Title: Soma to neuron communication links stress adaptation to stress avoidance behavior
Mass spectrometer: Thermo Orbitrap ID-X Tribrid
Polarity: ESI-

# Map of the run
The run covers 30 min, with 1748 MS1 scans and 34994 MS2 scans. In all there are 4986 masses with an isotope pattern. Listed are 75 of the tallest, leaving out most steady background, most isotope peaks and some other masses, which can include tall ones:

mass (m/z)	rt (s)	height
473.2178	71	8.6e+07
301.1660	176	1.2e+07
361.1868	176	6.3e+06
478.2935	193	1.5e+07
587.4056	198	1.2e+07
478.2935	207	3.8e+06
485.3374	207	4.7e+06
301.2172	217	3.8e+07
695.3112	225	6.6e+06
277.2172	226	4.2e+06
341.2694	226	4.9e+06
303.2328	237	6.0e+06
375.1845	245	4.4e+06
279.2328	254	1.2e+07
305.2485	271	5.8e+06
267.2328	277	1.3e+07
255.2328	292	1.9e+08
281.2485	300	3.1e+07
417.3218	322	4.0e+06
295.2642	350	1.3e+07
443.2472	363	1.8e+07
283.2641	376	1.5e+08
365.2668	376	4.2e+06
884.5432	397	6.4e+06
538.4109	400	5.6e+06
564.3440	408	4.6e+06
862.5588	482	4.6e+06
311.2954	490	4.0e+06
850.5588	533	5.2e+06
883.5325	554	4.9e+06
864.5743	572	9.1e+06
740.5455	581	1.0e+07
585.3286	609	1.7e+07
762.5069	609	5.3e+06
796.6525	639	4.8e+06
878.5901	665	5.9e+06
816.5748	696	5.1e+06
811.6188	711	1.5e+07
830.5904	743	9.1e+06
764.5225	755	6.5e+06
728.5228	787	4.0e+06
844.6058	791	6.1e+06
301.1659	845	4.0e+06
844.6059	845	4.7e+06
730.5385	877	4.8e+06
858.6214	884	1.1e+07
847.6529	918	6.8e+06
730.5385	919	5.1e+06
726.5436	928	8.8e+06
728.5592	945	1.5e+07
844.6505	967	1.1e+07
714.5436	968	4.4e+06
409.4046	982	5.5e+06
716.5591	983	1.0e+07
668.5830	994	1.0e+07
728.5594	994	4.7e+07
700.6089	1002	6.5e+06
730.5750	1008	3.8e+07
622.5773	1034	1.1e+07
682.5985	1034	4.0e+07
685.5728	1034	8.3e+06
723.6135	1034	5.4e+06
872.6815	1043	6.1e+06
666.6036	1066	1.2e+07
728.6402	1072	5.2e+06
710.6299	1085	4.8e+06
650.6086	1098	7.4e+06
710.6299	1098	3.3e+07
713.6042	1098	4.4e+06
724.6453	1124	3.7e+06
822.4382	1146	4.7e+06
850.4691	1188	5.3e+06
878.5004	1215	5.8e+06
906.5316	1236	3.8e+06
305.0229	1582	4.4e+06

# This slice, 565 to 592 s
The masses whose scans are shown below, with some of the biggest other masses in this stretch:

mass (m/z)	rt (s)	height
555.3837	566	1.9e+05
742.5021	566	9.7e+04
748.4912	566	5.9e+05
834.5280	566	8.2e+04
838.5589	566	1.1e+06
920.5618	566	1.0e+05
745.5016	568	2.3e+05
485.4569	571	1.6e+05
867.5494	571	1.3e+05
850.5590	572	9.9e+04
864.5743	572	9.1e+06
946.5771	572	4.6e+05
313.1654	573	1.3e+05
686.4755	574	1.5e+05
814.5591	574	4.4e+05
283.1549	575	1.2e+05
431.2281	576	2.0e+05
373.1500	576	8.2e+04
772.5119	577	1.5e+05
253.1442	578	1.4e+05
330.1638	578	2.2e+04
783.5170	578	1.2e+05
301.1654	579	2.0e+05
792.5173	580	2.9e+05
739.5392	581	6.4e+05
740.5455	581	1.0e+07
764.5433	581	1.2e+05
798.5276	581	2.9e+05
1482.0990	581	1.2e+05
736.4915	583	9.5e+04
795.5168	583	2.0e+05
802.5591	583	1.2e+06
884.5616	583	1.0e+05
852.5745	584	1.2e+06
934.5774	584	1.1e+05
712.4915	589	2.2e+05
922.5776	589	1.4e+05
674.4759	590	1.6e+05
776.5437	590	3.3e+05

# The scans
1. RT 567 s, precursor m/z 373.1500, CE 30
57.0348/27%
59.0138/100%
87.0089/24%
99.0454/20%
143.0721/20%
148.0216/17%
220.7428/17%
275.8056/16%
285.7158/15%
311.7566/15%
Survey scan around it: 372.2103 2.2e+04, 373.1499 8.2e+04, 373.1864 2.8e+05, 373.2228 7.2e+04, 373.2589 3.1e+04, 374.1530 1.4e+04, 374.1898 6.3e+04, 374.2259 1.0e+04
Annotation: Ion formula C17H25O9-; adduct and structure open. Estimated probability 0.96.
Peak formulas, by exact mass: 57.0348 C3H5O- | 59.0138 C2H3O2- | 87.0089 C3H3O3- | 99.0454 C5H7O2- | 143.0721 C7H11O3-

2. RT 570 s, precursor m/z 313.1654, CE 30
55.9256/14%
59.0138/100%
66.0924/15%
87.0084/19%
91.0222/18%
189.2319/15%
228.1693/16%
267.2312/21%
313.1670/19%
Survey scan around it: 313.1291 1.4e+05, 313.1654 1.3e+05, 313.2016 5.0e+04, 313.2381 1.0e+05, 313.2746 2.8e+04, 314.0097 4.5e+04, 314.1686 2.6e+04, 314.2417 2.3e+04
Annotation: Best ion formula, uncertain: C16H25O6-. This scan alone may not settle the call. Estimated probability 0.87. The spectrum may be mixed.
Peak formulas, by exact mass: 59.0138 C2H3O2- | 87.0084 C3H3O3- | 313.1670 C16H25O6- (precursor)

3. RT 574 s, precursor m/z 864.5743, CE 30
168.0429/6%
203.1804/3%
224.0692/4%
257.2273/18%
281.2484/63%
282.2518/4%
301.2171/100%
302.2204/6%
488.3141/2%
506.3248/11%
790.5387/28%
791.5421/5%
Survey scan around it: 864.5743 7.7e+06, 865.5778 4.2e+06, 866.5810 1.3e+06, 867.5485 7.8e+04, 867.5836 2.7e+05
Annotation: Level 3: PC 18:1_20:5 | C46H80NO8P | [M+CH3COO]-.
Peak formulas, by exact mass: 168.0429 C4H11NO4P- | 224.0692 C7H15NO5P- | 257.2273 C19H29- | 281.2484 C18H33O2- | 301.2171 C20H29O2- | 506.3248 C25H49NO7P- | 790.5387 C45H77NO8P- loss of C3H6O2

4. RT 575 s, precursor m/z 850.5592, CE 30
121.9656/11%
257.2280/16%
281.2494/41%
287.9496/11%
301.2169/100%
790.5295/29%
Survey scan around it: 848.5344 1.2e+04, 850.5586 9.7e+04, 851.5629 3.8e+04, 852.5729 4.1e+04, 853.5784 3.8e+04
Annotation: C47H81NO10P-; most likely C46H80NO8P as [M+HCOO]-. No structure assigned. Estimated probability 0.98. Class: Glycerophospholipids.
Peak formulas, by exact mass: 121.9656 CHNO4P- | 257.2280 C19H29- | 281.2494 C18H33O2- | 301.2169 C20H29O2-

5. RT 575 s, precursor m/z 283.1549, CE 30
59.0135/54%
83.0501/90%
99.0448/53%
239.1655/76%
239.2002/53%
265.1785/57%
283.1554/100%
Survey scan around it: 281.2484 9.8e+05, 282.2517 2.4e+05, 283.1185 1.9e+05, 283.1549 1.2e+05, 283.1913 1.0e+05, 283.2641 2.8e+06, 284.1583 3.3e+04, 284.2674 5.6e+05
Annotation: Ion formula C15H23O5-; adduct and structure open. Estimated probability 1.00.
Peak formulas, by exact mass: 59.0135 C2H3O2- | 83.0501 C5H7O- | 99.0448 C5H7O2- loss of C10H16O3 | 239.1655 C14H23O3- loss of CO2 | 283.1554 C15H23O5- (precursor)

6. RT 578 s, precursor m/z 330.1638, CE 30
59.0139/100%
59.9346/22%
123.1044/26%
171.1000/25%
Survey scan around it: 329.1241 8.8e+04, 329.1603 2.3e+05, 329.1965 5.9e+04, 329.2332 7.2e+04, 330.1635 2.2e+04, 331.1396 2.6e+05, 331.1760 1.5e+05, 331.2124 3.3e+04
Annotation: Best ion formula, uncertain: C16H25O7-. What was isolated is the M+1 isotope of that ion. Estimated probability 0.89. The spectrum may be mixed.

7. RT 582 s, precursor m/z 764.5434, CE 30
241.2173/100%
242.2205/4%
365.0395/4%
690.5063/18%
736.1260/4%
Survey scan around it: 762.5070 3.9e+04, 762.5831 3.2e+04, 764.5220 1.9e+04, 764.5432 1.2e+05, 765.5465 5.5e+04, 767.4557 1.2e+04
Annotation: phosphatidylcholine; PC 15:0_15:0; C38H76NO8P; [M+CH3COO]-.
Peak formulas, by exact mass: 241.2173 C15H29O2- | 690.5063 C37H73NO8P- loss of C3H6O2

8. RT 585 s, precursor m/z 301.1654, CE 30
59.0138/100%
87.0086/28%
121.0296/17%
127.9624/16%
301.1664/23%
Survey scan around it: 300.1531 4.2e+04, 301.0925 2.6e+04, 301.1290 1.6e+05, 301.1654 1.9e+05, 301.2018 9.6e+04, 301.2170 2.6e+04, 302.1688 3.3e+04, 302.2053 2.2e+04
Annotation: Ion formula C15H25O6-; adduct and structure open. Estimated probability 0.98.
Peak formulas, by exact mass: 59.0138 C2H3O2- | 87.0086 C3H3O3- | 121.0296 C7H5O2- | 301.1664 C15H25O6- (precursor)

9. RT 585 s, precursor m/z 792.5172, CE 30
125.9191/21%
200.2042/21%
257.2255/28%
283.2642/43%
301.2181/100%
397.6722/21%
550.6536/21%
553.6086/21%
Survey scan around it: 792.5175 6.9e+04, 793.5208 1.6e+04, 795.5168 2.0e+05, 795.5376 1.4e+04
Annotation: C44H75NO9P-; most likely C44H76NO9P as [M-H]-. No structure assigned. This scan alone may not settle the call. Estimated probability 0.74.
Possible structures for C44H76NO9P [M-H]- (probability): 0.09 CCC=CCC=CCC=CCC=CCC=CCCCC(=O)OCC(COP(=O)(O)OCCNC(=O)CCCCC)OC(=O)CCCCCCCCCCCC | 0.04 CCC=CCC=CCC=CCC=CCC=CCCCC(=O)OC(COC(=O)CCCCCCCCCCCCCCCCC)COP(=O)(O)OCCNC=O (in silico) | 0.03 CCC=CCC=CCC=CCC=CCC=CCCCC(=O)OC(COC(=O)CCCCCCCCCCCC)COP(=O)(O)OCCNC(=O)CCCCC | 0.03 CCC=CCC=CCC=CCC=CCC=CCCCC(=O)OC(COC(=O)CC)COP(=O)(O)OCCNC(=O)CCCCCCCCCCCCCCC | 0.81 not listed
Peak formulas, by exact mass: 283.2642 C18H35O2- | 301.2181 C20H29O2-

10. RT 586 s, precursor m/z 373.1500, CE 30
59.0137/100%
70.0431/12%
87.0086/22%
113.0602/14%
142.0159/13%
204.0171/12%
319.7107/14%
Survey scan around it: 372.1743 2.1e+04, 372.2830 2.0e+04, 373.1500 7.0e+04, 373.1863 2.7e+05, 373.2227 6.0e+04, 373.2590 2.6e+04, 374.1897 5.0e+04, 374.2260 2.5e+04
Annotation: Best ion formula, uncertain: C17H25O9-. This scan alone may not settle the call. Estimated probability 0.83. The spectrum may be mixed.
Peak formulas, by exact mass: 59.0137 C2H3O2- | 87.0086 C3H3O3- | 113.0602 C6H9O2-

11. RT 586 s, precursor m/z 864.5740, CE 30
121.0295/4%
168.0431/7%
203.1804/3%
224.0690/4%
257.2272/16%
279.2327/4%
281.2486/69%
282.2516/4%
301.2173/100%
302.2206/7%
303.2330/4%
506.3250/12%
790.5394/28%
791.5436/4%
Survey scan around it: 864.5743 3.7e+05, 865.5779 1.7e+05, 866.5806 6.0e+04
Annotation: [M+CH3COO]- of PC 18:1_20:5, C46H80NO8P (rule-based lipid annotation). Double-bond positions are not determined.
Peak formulas, by exact mass: 168.0431 C4H11NO4P- | 224.0690 C7H15NO5P- | 257.2272 C19H29- | 281.2486 C18H33O2- | 301.2173 C20H29O2- | 303.2330 C20H31O2- | 506.3250 C25H49NO7P- | 790.5394 C45H77NO8P- loss of C3H6O2

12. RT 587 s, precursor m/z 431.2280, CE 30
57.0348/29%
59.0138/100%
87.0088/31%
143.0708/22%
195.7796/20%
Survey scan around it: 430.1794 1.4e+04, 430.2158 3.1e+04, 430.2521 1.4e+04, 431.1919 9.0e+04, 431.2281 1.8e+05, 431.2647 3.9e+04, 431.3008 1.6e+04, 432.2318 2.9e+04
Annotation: Ion formula C21H35O9-; adduct and structure open. Estimated probability 0.96.
Peak formulas, by exact mass: 57.0348 C3H5O- | 59.0138 C2H3O2- | 87.0088 C3H3O3- | 143.0708 C7H11O3-

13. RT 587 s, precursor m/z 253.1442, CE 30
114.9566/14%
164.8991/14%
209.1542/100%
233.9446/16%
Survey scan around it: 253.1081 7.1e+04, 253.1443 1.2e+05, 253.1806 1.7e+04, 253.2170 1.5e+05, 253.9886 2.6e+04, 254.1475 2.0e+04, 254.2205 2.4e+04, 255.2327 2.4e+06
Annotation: C14H21O4-; most likely C14H22O4 as [M-H]-. No structure assigned. Estimated probability 0.87. The spectrum may be mixed.
Possible structures for C14H22O4 [M-H]- (probability): 0.26 C=C1C(=O)OC(CCCCCCCC)C1C(=O)O | 0.03 4-methyl-2-octyl-5-oxo-2H-furan-3-carboxylic acid, CCCCCCCCC1OC(=O)C(C)=C1C(=O)O | 0.71 not listed
Peak formulas, by exact mass: 209.1542 C13H21O2- loss of CO2

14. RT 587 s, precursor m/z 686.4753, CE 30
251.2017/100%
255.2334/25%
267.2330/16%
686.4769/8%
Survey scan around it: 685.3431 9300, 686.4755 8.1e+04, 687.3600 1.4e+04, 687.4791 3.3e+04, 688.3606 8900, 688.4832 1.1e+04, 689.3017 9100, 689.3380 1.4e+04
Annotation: A weak lead: PE 32:2, C37H70NO8P, [M-H]-. Estimated probability 0.53.
Peak formulas, by exact mass: 251.2017 C16H27O2- | 255.2334 C16H31O2- | 267.2330 C17H31O2- | 686.4769 C37H69NO8P- (precursor)

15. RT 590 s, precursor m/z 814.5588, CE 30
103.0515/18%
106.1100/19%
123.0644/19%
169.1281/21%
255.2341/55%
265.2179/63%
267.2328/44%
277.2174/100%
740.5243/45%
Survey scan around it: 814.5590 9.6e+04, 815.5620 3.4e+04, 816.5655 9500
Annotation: phosphatidylcholine; PC 34:3; C42H78NO8P; [M+CH3COO]-. Only the total of carbons and double bonds is known.
Peak formulas, by exact mass: 265.2179 C17H29O2- | 267.2328 C17H31O2- | 277.2174 C18H29O2- | 740.5243 C41H75NO8P- loss of C3H6O2

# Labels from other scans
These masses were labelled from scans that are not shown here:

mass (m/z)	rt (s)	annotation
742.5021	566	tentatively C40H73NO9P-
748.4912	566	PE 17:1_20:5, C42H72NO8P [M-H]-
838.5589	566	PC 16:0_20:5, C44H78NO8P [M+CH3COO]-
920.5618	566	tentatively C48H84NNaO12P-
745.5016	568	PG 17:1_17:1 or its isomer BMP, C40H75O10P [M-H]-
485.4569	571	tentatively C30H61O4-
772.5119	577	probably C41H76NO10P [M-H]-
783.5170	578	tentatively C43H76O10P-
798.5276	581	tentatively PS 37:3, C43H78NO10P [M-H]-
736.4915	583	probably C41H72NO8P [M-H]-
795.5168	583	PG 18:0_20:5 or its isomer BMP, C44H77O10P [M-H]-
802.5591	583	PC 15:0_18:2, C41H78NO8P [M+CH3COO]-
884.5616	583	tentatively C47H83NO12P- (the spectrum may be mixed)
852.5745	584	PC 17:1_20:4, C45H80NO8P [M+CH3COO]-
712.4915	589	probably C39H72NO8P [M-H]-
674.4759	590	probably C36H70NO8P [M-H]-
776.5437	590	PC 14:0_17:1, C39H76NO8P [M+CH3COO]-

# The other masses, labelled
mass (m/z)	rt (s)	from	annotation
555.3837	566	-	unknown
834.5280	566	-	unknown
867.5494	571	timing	probably [M+NO3]- of the molecule that gives 864.5743 (PC 18:1_20:5)
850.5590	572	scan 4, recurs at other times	probably C46H80NO8P [M+HCOO]- (perhaps background, or a peak's tail)
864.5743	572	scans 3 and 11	PC 18:1_20:5, C46H80NO8P [M+CH3COO]-
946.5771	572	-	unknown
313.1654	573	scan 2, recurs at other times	tentatively C16H25O6- (the spectrum may be mixed) (perhaps background, or a peak's tail)
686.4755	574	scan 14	tentatively PE 32:2, C37H70NO8P [M-H]-
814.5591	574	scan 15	PC 34:3, C42H78NO8P [M+CH3COO]-
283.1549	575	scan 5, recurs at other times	C15H23O5- (perhaps background, or a peak's tail)
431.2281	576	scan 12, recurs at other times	C21H35O9- (perhaps background, or a peak's tail)
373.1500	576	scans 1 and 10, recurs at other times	C17H25O9- (perhaps background, or a peak's tail)
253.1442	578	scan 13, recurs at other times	probably C14H22O4 [M-H]- (the spectrum may be mixed) (perhaps background, or a peak's tail)
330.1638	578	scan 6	perhaps an isotope peak of C16H25O7-
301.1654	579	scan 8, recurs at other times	C15H25O6- (perhaps background, or a peak's tail)
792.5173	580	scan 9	probably C44H76NO9P [M-H]-
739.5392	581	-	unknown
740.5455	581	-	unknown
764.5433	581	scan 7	PC 15:0_15:0, C38H76NO8P [M+CH3COO]-
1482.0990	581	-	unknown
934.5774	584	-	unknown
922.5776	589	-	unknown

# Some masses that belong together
- At 572 s, 2 masses probably come from one molecule, PC 18:1_20:5 (C46H80NO8P): 864.5743 [M+CH3COO]- and 867.5494 [M+NO3]-.